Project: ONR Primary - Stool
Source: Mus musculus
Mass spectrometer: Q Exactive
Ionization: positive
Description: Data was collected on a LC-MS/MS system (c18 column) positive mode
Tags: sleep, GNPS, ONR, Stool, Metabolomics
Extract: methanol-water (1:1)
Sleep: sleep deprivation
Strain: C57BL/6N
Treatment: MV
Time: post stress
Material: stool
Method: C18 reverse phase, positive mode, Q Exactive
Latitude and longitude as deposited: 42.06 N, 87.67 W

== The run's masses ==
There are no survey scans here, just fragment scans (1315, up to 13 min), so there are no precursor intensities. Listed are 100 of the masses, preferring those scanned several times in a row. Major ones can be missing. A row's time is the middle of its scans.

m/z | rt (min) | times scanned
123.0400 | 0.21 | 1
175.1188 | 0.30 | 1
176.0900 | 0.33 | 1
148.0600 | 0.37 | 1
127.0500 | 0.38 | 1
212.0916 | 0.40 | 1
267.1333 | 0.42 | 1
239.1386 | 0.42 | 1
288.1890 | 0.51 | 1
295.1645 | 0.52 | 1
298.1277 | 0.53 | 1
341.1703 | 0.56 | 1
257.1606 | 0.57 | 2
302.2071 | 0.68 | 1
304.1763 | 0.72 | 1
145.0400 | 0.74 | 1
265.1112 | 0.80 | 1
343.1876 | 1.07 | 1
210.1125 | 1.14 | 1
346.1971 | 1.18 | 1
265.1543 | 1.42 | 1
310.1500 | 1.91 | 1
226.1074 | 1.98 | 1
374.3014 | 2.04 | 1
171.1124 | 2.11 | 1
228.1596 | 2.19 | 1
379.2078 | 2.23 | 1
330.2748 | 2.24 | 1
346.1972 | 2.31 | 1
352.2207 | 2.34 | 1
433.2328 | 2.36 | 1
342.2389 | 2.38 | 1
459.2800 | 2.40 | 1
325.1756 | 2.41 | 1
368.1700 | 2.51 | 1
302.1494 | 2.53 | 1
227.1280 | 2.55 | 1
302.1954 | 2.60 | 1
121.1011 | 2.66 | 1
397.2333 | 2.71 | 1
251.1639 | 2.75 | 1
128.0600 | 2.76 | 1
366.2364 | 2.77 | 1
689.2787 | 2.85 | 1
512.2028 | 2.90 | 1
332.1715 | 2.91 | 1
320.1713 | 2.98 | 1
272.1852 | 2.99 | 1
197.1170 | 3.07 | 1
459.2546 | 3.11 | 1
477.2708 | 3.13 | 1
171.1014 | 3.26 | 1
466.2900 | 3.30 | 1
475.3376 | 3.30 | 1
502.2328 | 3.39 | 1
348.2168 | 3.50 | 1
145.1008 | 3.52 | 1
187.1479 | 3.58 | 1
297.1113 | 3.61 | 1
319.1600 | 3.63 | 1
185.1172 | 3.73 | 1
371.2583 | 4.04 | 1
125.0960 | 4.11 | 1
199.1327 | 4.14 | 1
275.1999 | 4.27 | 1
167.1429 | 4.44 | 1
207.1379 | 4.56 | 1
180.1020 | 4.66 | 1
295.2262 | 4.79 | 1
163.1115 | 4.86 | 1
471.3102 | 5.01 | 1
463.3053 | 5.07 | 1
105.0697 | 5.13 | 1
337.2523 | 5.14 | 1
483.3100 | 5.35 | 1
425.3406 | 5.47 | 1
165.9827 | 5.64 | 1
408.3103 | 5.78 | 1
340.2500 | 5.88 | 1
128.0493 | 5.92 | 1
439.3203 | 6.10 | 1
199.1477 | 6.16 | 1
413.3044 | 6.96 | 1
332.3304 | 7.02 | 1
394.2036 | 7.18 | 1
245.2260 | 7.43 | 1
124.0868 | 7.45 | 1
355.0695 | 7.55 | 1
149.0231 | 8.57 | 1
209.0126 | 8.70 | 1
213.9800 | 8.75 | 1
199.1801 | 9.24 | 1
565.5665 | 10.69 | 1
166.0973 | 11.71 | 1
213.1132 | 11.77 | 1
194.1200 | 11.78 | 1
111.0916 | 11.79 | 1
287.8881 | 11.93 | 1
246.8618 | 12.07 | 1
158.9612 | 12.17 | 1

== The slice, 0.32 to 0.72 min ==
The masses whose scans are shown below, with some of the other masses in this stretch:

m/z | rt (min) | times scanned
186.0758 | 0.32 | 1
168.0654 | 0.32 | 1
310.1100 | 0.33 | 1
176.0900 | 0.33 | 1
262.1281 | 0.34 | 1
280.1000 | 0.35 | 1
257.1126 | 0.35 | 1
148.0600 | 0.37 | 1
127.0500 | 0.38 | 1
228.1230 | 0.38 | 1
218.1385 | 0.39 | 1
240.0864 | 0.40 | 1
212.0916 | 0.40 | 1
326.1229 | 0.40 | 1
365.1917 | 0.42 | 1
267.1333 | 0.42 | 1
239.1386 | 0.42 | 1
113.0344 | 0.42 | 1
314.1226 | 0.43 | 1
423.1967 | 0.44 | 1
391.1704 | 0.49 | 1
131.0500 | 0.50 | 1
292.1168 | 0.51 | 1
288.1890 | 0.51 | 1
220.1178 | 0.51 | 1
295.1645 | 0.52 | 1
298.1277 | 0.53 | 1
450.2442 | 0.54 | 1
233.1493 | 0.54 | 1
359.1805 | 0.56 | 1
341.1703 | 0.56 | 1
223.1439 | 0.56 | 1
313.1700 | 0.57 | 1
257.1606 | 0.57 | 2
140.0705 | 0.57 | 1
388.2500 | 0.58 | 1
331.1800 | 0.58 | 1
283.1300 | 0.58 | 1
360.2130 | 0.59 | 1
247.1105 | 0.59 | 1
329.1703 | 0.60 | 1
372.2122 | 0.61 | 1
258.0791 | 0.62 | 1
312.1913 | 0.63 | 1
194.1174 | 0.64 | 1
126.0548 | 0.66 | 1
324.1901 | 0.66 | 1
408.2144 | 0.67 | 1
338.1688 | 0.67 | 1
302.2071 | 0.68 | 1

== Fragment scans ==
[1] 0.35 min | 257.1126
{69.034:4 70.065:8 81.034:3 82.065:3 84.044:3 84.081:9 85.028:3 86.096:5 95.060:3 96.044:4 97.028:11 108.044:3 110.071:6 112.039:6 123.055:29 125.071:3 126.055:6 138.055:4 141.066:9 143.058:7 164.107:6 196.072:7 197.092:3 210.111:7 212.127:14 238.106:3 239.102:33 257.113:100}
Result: Ion formula probably C11H17N2O5+.
Peak formulas, by exact mass:
- 69.034 = C4H5O+
- 70.065 = C4H8N+
- 81.034 = C5H5O+
- 82.065 = C5H8N+
- 84.044 = C4H6NO+
- 84.081 = C5H10N+
- 85.028 = C4H5O2+
- 86.096 = C5H12N+
- 95.060 = C5H7N2+
- 96.044 = C5H6NO+
- 97.028 = C5H5O2+
- 108.044 = C6H6NO+
- 112.039 = C5H6NO2+
- 123.055 = C6H7N2O+
- 125.071 = C6H9N2O+
- 126.055 = C6H8NO2+
- 138.055 = C7H8NO2+
- 141.066 = C6H9N2O2+
- 164.107 = C10H14NO+ loss of CH3NO4
- 197.092 = C9H13N2O3+ loss of C2H4O2
- 239.102 = C11H15N2O4+ loss of H2O
- 257.113 = C11H17N2O5+ (precursor)

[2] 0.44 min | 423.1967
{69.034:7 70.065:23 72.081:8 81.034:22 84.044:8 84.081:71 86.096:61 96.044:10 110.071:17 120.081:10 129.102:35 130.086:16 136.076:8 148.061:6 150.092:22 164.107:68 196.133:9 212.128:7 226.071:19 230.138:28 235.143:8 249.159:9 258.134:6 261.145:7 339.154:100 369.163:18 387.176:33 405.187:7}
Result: Ion C17H31N2O10+, likely [M+H]+ of C17H30N2O10; structure open.
Possible structures for C17H30N2O10 [M+H]+ (probability):
- N-Fructosyl isoleucylglutamate, CCC(C)C(NCC1(O)OCC(O)C(O)C1O)C(=O)NC(CCC(=O)O)C(=O)O (14%)
- CC(C)CC(NCC(=O)C(O)C(O)C(O)CO)C(=O)NC(CCC(=O)O)C(=O)O (in silico) (10%)
- none of these (76%)
Peak formulas, by exact mass:
- 69.034 = C4H5O+
- 70.065 = C4H8N+
- 72.081 = C4H10N+
- 81.034 = C5H5O+
- 84.044 = C4H6NO+
- 84.081 = C5H10N+
- 86.096 = C5H12N+
- 96.044 = C5H6NO+
- 120.081 = C8H10N+
- 129.102 = C6H13N2O+
- 130.086 = C6H12NO2+
- 136.076 = C8H10NO+
- 148.061 = C5H10NO4+
- 150.092 = C9H12NO+
- 164.107 = C10H14NO+
- 196.133 = C11H18NO2+
- 212.128 = C11H18NO3+
- 226.071 = C10H12NO5+
- 230.138 = C11H20NO4+
- 249.159 = C14H21N2O2+
- 258.134 = C12H20NO5+
- 261.145 = C11H21N2O5+
- 339.154 = C16H23N2O6+
- 387.176 = C17H27N2O8+ loss of 2 H2O
- 405.187 = C17H29N2O9+ loss of H2O

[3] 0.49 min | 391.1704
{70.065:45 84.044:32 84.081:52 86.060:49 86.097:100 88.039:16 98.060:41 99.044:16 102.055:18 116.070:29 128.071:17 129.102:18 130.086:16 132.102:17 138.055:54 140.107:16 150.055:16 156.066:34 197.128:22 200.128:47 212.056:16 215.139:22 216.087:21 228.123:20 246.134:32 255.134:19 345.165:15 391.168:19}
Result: Ion formula probably C16H27N2O9+.
Peak formulas, by exact mass:
- 70.065 = C4H8N+
- 84.044 = C4H6NO+
- 84.081 = C5H10N+
- 86.060 = C4H8NO+
- 86.097 = C5H12N+
- 88.039 = C3H6NO2+
- 98.060 = C5H8NO+
- 99.044 = C5H7O2+
- 102.055 = C4H8NO2+
- 116.070 = C5H10NO2+
- 128.071 = C6H10NO2+
- 129.102 = C6H13N2O+
- 130.086 = C6H12NO2+
- 132.102 = C6H14NO2+
- 138.055 = C7H8NO2+
- 140.107 = C8H14NO+
- 150.055 = C8H8NO2+
- 156.066 = C7H10NO3+
- 197.128 = C10H17N2O2+
- 200.128 = C10H18NO3+
- 212.056 = C9H10NO5+
- 215.139 = C10H19N2O3+
- 216.087 = C9H14NO5+
- 228.123 = C11H18NO4+
- 246.134 = C11H20NO5+
- 255.134 = C12H19N2O4+
- 345.165 = C15H25N2O7+ loss of CH2O2
- 391.168 = C16H27N2O9+ (precursor)

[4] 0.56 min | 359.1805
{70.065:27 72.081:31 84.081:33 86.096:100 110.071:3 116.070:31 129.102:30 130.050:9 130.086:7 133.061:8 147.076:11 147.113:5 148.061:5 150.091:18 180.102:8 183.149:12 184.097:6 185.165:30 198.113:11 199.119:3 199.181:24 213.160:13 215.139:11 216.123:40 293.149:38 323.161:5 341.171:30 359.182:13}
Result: Ion formula probably C16H27N2O7+. This scan alone may not settle the call.
Peak formulas, by exact mass:
- 70.065 = C4H8N+
- 72.081 = C4H10N+
- 84.081 = C5H10N+
- 86.096 = C5H12N+
- 116.070 = C5H10NO2+
- 129.102 = C6H13N2O+
- 130.050 = C5H8NO3+
- 130.086 = C6H12NO2+
- 133.061 = C4H9N2O3+
- 147.076 = C5H11N2O3+
- 147.113 = C6H15N2O2+
- 148.061 = C5H10NO4+
- 150.091 = C9H12NO+
- 180.102 = C10H14NO2+
- 183.149 = C10H19N2O+
- 184.097 = C9H14NO3+
- 185.165 = C10H21N2O+
- 198.113 = C10H16NO3+
- 199.181 = C11H23N2O+
- 213.160 = C11H21N2O2+
- 215.139 = C10H19N2O3+
- 216.123 = C10H18NO4+
- 293.149 = C15H21N2O4+
- 323.161 = C16H23N2O5+ loss of 2 H2O
- 341.171 = C16H25N2O6+ loss of H2O
- 359.182 = C16H27N2O7+ (precursor)

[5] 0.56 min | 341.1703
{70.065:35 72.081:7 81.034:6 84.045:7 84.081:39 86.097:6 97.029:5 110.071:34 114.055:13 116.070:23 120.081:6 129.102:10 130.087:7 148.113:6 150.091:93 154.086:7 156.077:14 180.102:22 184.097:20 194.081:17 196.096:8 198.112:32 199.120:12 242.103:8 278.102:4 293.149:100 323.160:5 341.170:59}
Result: Ion formula C16H25N2O6+; adduct and structure open.
Peak formulas, by exact mass:
- 70.065 = C4H8N+
- 72.081 = C4H10N+
- 81.034 = C5H5O+
- 84.045 = C4H6NO+
- 84.081 = C5H10N+
- 86.097 = C5H12N+
- 97.029 = C5H5O2+
- 114.055 = C5H8NO2+
- 116.070 = C5H10NO2+
- 120.081 = C8H10N+
- 129.102 = C6H13N2O+
- 130.087 = C6H12NO2+
- 148.113 = C10H14N+
- 150.091 = C9H12NO+
- 154.086 = C8H12NO2+
- 180.102 = C10H14NO2+
- 184.097 = C9H14NO3+
- 194.081 = C10H12NO3+
- 196.096 = C10H14NO3+
- 198.112 = C10H16NO3+
- 242.103 = C11H16NO5+ loss of C5H9NO
- 278.102 = C14H16NO5+
- 293.149 = C15H21N2O4+ loss of CH4O2
- 323.160 = C16H23N2O5+ loss of H2O
- 341.170 = C16H25N2O6+ (precursor)

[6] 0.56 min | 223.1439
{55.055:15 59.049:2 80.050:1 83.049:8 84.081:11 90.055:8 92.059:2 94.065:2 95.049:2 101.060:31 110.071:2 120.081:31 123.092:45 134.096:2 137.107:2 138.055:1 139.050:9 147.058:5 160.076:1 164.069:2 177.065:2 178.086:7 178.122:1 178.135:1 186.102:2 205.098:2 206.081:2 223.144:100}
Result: Ion formula probably C12H19N2O2+.
Peak formulas, by exact mass:
- 55.055 = C4H7+
- 59.049 = C3H7O+
- 83.049 = C5H7O+
- 84.081 = C5H10N+
- 90.055 = C3H8NO2+
- 94.065 = C6H8N+
- 95.049 = C6H7O+
- 101.060 = C5H9O2+
- 120.081 = C8H10N+
- 123.092 = C7H11N2+
- 134.096 = C9H12N+ loss of C3H7NO2
- 137.107 = C8H13N2+ loss of C4H6O2
- 139.050 = C6H7N2O2+ loss of C6H12
- 178.086 = C10H12NO2+ loss of C2H7N
- 223.144 = C12H19N2O2+ (precursor)

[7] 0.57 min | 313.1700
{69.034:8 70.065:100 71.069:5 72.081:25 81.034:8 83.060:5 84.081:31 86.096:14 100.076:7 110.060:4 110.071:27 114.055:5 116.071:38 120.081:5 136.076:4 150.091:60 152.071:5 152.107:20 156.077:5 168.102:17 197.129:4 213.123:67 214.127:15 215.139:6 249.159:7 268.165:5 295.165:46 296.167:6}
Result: Fragments with one fitting formula: 152.107 C9H14NO+, 150.091 C9H12NO+, 116.071 C5H10NO2+, 110.071 C5H8N3+, 100.076 C5H10NO+, 86.096 C5H12N+, 84.081 C5H10N+, 81.034 C5H5O+, 72.081 C4H10N+, 70.065 C4H8N+, 69.034 C4H5O+. Often a marker: 110.071 (histidine immonium), 84.081 (lysine or pipecolate immonium), 70.065 (proline immonium); isomers are possible.

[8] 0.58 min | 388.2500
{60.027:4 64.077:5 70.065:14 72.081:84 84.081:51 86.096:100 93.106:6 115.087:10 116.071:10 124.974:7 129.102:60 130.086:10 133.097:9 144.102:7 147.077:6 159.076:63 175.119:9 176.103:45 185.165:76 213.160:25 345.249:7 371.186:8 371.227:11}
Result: Fragments with one fitting formula: 159.076 C6H11N2O3+, 144.102 C7H14NO2+, 133.097 C5H13N2O2+, 130.086 C6H12NO2+, 129.102 C6H13N2O+, 116.071 C5H10NO2+, 115.087 C5H11N2O+, 86.096 C5H12N+, 84.081 C5H10N+, 72.081 C4H10N+, 70.065 C4H8N+. Often a marker: 86.096 (leucine or isoleucine immonium), 84.081 (lysine or pipecolate immonium); isomers are possible.

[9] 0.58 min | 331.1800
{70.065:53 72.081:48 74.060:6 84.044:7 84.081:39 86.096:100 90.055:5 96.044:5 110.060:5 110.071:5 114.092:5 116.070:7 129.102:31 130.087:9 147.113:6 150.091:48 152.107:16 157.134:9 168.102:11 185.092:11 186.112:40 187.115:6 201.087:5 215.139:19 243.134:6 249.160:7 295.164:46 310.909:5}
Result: Fragments with one fitting formula: 168.102 C9H14NO2+, 157.134 C8H17N2O+, 152.107 C9H14NO+, 150.091 C9H12NO+, 147.113 C6H15N2O2+, 130.087 C6H12NO2+, 129.102 C6H13N2O+, 116.070 C5H10NO2+, 114.092 C6H12NO+, 110.060 C6H8NO+, 90.055 C3H8NO2+, 86.096 C5H12N+, 84.081 C5H10N+, 84.044 C4H6NO+, 74.060 C3H8NO+, 72.081 C4H10N+, 70.065 C4H8N+. Often a marker: 86.096 (leucine or isoleucine immonium), 84.081 (lysine or pipecolate immonium), 70.065 (proline immonium); isomers are possible.

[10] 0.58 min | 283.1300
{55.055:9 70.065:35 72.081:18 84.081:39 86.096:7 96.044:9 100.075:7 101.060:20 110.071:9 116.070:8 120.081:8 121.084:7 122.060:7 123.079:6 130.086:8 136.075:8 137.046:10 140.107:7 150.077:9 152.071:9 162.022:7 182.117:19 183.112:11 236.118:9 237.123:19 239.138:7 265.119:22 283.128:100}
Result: Ion formula probably C13H19N2O5+. This scan alone may not settle the call.
Peak formulas, by exact mass:
- 55.055 = C4H7+
- 70.065 = C4H8N+
- 72.081 = C4H10N+
- 84.081 = C5H10N+
- 86.096 = C5H12N+
- 96.044 = C5H6NO+
- 100.075 = C5H10NO+
- 101.060 = C5H9O2+
- 116.070 = C5H10NO2+
- 120.081 = C8H10N+
- 122.060 = C7H8NO+
- 130.086 = C6H12NO2+
- 136.075 = C8H10NO+
- 140.107 = C8H14NO+
- 152.071 = C8H10NO2+
- 182.117 = C10H16NO2+
- 183.112 = C9H15N2O2+
- 237.123 = C12H17N2O3+ loss of CH2O2
- 265.119 = C13H17N2O4+ loss of H2O
- 283.128 = C13H19N2O5+ (precursor)

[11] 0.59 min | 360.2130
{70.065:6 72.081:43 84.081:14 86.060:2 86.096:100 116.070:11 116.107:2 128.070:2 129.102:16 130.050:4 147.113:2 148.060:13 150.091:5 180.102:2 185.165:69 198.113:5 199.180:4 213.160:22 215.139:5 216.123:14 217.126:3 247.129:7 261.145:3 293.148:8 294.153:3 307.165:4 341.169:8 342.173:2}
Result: Ion C16H30N3O6+, likely [M+H]+ of C16H29N3O6; structure open. Likely class: Polypeptides.
Possible structures for C16H29N3O6 [M+H]+ (probability):
- Val-Ile-Glu, CCC(C)C(NC(=O)C(N)C(C)C)C(=O)NC(CCC(=O)O)C(=O)O (6%)
- Leu-Val-Glu, CC(C)CC(N)C(=O)NC(C(=O)NC(CCC(=O)O)C(=O)O)C(C)C (4%)
- Ile-Val-Glu, CCC(C)C(N)C(=O)NC(C(=O)NC(CCC(=O)O)C(=O)O)C(C)C (4%)
- none of these (86%)
Peak formulas, by exact mass:
- 70.065 = C4H8N+
- 72.081 = C4H10N+
- 84.081 = C5H10N+
- 86.096 = C5H12N+
- 116.070 = C5H10NO2+
- 129.102 = C6H13N2O+
- 130.050 = C5H8NO3+
- 148.060 = C5H10NO4+
- 150.091 = C9H12NO+
- 185.165 = C10H21N2O+
- 198.113 = C10H16NO3+
- 213.160 = C11H21N2O2+
- 215.139 = C10H19N2O3+
- 216.123 = C10H18NO4+
- 247.129 = C10H19N2O5+
- 293.148 = C15H21N2O4+
- 307.165 = C16H23N2O4+ loss of 2 H2O + NH3

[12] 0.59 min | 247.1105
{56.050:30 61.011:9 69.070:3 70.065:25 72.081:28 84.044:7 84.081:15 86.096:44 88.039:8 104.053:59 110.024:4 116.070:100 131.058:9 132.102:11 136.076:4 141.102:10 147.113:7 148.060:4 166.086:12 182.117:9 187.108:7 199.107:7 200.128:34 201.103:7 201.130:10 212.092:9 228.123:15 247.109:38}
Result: Likely Methionylproline, CSCCC(N)C(=O)N1CCCC1C(=O)O or a close isomer (C10H18N2O3S, [M+H]+). Likely class: Carboxylic acids and derivatives.
Peak formulas, by exact mass:
- 56.050 = C3H6N+
- 61.011 = C2H5S+
- 70.065 = C4H8N+
- 72.081 = C4H10N+
- 84.044 = C4H6NO+
- 84.081 = C5H10N+
- 86.096 = C5H12N+
- 88.039 = C3H6NO2+
- 104.053 = C4H10NS+
- 110.024 = C5H4NO2+
- 116.070 = C5H10NO2+
- 132.102 = C6H14NO2+
- 141.102 = C7H13N2O+
- 147.113 = C6H15N2O2+ loss of C4H4OS
- 166.086 = C9H12NO2+
- 182.117 = C10H16NO2+ loss of H3NOS
- 187.108 = C8H15N2O3+ loss of C2H4S
- 199.107 = C9H15N2O3+ loss of CH4S
- 200.128 = C10H18NO3+ loss of HNS
- 247.109 = C10H19N2O3S+ (precursor)

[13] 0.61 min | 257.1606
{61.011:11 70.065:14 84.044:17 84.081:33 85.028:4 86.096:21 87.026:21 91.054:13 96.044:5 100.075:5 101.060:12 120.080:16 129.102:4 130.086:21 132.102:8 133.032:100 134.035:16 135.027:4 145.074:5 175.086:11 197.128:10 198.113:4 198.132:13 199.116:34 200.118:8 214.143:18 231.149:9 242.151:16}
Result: Ion formula C11H21N4O3+; adduct and structure open. This scan alone may not settle the call.

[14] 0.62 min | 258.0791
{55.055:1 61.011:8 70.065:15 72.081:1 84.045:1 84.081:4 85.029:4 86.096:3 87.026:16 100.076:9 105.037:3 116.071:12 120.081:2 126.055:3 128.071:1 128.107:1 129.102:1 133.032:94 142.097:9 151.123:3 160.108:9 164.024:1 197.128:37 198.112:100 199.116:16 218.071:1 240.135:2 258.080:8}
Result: Ion formula probably C11H16NO4S+. The call may need more than this one scan.
Peak formulas, by exact mass:
- 61.011 = C2H5S+
- 70.065 = C4H8N+
- 84.081 = C5H10N+
- 85.029 = C4H5O2+
- 87.026 = C4H7S+
- 100.076 = C5H10NO+
- 116.071 = C5H10NO2+
- 133.032 = C5H9O2S+
- 198.112 = C10H16NO3+ loss of COS
- 258.080 = C11H16NO4S+ (precursor)

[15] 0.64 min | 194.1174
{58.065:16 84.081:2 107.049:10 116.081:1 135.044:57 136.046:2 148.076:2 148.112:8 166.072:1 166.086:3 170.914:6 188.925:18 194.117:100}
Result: Tentatively (4-carboxyphenyl)methyl-trimethylazanium, C[N+](C)(C)Cc1ccc(C(=O)O)cc1 or a related isomer (C11H16NO2, [M]+).
Possible structures for C11H16NO2 [M]+ (probability):
- (4-carboxyphenyl)methyl-trimethylazanium, C[N+](C)(C)Cc1ccc(C(=O)O)cc1 (39%)
- (3-carboxyphenyl)methyl-trimethylazanium, C[N+](C)(C)Cc1cccc(C(=O)O)c1 (3%)
- none of these (58%)
Peak formulas, by exact mass:
- 58.065 = C3H8N+
- 107.049 = C7H7O+ loss of C4H9NO
- 135.044 = C8H7O2+ loss of C3H9N
- 148.112 = C10H14N+ loss of CH2O2
- 166.086 = C9H12NO2+ loss of C2H4
- 194.117 = C11H16NO2+ (precursor)

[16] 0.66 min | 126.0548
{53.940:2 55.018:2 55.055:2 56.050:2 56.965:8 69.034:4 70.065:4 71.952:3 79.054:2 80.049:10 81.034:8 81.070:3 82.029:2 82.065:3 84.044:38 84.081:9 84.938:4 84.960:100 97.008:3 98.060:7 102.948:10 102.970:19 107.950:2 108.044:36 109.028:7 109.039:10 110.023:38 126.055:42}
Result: Ion formula C6H8NO2+; adduct and structure open. This scan alone may not settle the call.

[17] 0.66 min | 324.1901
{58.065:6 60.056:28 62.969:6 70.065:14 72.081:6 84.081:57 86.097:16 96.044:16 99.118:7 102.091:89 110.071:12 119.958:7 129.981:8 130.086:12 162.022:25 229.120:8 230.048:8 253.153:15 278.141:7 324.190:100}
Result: Ion formula probably C14H27N3NaO4+. This scan alone may not settle the call.
Peak formulas, by exact mass:
- 58.065 = C3H8N+
- 70.065 = C4H8N+
- 72.081 = C4H10N+
- 84.081 = C5H10N+
- 86.097 = C5H12N+
- 96.044 = C5H6NO+
- 102.091 = C5H12NO+
- 110.071 = C5H8N3+
- 130.086 = C6H12NO2+
- 253.153 = C11H22N2NaO3+ loss of C3H5NO
- 324.190 = C14H27N3NaO4+ (precursor)

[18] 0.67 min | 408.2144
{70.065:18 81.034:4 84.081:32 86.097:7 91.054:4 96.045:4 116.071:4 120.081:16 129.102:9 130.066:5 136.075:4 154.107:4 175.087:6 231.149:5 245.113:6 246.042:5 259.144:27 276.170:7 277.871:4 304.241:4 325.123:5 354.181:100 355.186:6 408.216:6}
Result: Fragments with one fitting formula: 129.102 C6H13N2O+, 120.081 C8H10N+, 86.097 C5H12N+, 84.081 C5H10N+, 70.065 C4H8N+. Often a marker: 120.081 (phenylalanine immonium), 84.081 (lysine or pipecolate immonium), 70.065 (proline immonium); isomers are possible.

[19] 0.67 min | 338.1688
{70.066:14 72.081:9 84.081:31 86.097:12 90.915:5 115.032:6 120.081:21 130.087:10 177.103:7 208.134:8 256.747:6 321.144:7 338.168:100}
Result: Fragments with one fitting formula: 120.081 C8H10N+, 86.097 C5H12N+, 84.081 C5H10N+, 72.081 C4H10N+, 70.066 C4H8N+. Often a marker: 120.081 (phenylalanine immonium), 86.097 (leucine or isoleucine immonium), 84.081 (lysine or pipecolate immonium); isomers are possible.

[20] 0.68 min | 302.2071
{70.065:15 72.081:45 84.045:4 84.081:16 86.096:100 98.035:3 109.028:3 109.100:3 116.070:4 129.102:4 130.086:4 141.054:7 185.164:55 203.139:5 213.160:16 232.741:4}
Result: Tentatively Ile-Val-Ala, CCC(C)C(N)C(=O)NC(C(=O)NC(C)C(=O)O)C(C)C or a related isomer (C14H27N3O4, [M+H]+).
Possible structures for C14H27N3O4 [M+H]+ (probability):
- Ile-Val-Ala, CCC(C)C(N)C(=O)NC(C(=O)NC(C)C(=O)O)C(C)C (24%)
- Val-Ile-Ala, CCC(C)C(NC(=O)C(N)C(C)C)C(=O)NC(C)C(=O)O (4%)
- Leu-Val-Ala, CC(C)CC(N)C(=O)NC(C(=O)NC(C)C(=O)O)C(C)C (3%)
- none of these (69%)
Peak formulas, by exact mass:
- 70.065 = C4H8N+
- 72.081 = C4H10N+
- 84.081 = C5H10N+
- 86.096 = C5H12N+
- 116.070 = C5H10NO2+
- 129.102 = C6H13N2O+
- 130.086 = C6H12NO2+
- 141.054 = C7H9O3+
- 185.164 = C10H21N2O+
- 203.139 = C9H19N2O3+ loss of C5H9NO
- 213.160 = C11H21N2O2+ loss of C3H7NO2

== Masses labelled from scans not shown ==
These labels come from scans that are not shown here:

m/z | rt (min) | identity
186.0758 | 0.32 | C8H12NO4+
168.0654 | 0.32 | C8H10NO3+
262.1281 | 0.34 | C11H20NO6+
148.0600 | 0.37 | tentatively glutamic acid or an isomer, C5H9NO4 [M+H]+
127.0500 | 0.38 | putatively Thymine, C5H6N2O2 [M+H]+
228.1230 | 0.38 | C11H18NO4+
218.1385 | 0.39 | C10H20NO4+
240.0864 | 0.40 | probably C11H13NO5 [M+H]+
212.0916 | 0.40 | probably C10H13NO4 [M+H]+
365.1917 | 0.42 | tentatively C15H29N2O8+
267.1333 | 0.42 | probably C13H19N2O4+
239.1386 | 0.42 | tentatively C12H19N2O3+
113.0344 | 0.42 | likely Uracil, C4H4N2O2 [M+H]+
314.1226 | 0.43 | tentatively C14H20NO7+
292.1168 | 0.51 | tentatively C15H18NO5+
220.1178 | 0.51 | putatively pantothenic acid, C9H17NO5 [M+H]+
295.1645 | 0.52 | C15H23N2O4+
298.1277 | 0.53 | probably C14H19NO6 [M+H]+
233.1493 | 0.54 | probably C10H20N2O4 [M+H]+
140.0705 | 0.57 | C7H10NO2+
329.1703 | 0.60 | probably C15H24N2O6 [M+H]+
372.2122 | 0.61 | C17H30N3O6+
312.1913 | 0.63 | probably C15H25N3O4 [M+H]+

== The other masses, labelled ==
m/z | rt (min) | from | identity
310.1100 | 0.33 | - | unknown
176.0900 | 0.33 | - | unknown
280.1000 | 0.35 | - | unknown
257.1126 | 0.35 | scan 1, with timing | probably [M+NH4]+ of the molecule that gives 240.0864 (C11H13NO5)
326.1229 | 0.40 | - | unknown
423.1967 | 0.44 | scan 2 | probably C17H30N2O10 [M+H]+
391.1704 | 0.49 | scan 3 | tentatively C16H27N2O9+
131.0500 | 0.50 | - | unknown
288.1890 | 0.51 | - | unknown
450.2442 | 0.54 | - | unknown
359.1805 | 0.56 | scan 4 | tentatively C16H27N2O7+
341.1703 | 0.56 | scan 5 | C16H25N2O6+
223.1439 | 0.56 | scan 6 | tentatively C12H19N2O2+
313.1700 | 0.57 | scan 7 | unknown
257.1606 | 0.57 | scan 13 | probably C11H21N4O3+
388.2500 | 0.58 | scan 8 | unknown
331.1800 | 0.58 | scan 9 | unknown
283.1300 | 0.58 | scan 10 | tentatively C13H19N2O5+
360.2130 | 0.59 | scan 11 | probably C16H29N3O6 [M+H]+
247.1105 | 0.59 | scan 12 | likely Methionylproline or an isomer, C10H18N2O3S [M+H]+
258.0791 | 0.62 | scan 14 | tentatively C11H16NO4S+
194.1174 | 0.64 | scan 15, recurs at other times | tentatively (4-carboxyphenyl)methyl-trimethylazanium or an isomer, C11H16NO2 [M]+, usually a lab contaminant (perhaps background, or a peak's tail)
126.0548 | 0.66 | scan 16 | probably C6H8NO2+
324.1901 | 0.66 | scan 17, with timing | probably [M+Na]+ of the molecule that gives 302.2071 (tentatively Ile-Val-Ala or an isomer)
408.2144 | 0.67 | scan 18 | unknown
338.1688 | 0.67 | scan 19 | unknown
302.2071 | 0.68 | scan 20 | tentatively Ile-Val-Ala or an isomer, C14H27N3O4 [M+H]+

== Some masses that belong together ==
- At 0.40 min, 2 masses probably come from one molecule, C11H13NO5: 240.0864 [M+H]+ and 257.1126 [M+NH4]+.
- At 0.68 min, 2 masses probably come from one molecule, tentatively Ile-Val-Ala or an isomer (C14H27N3O4): 302.2071 [M+H]+ and 324.1901 [M+Na]+.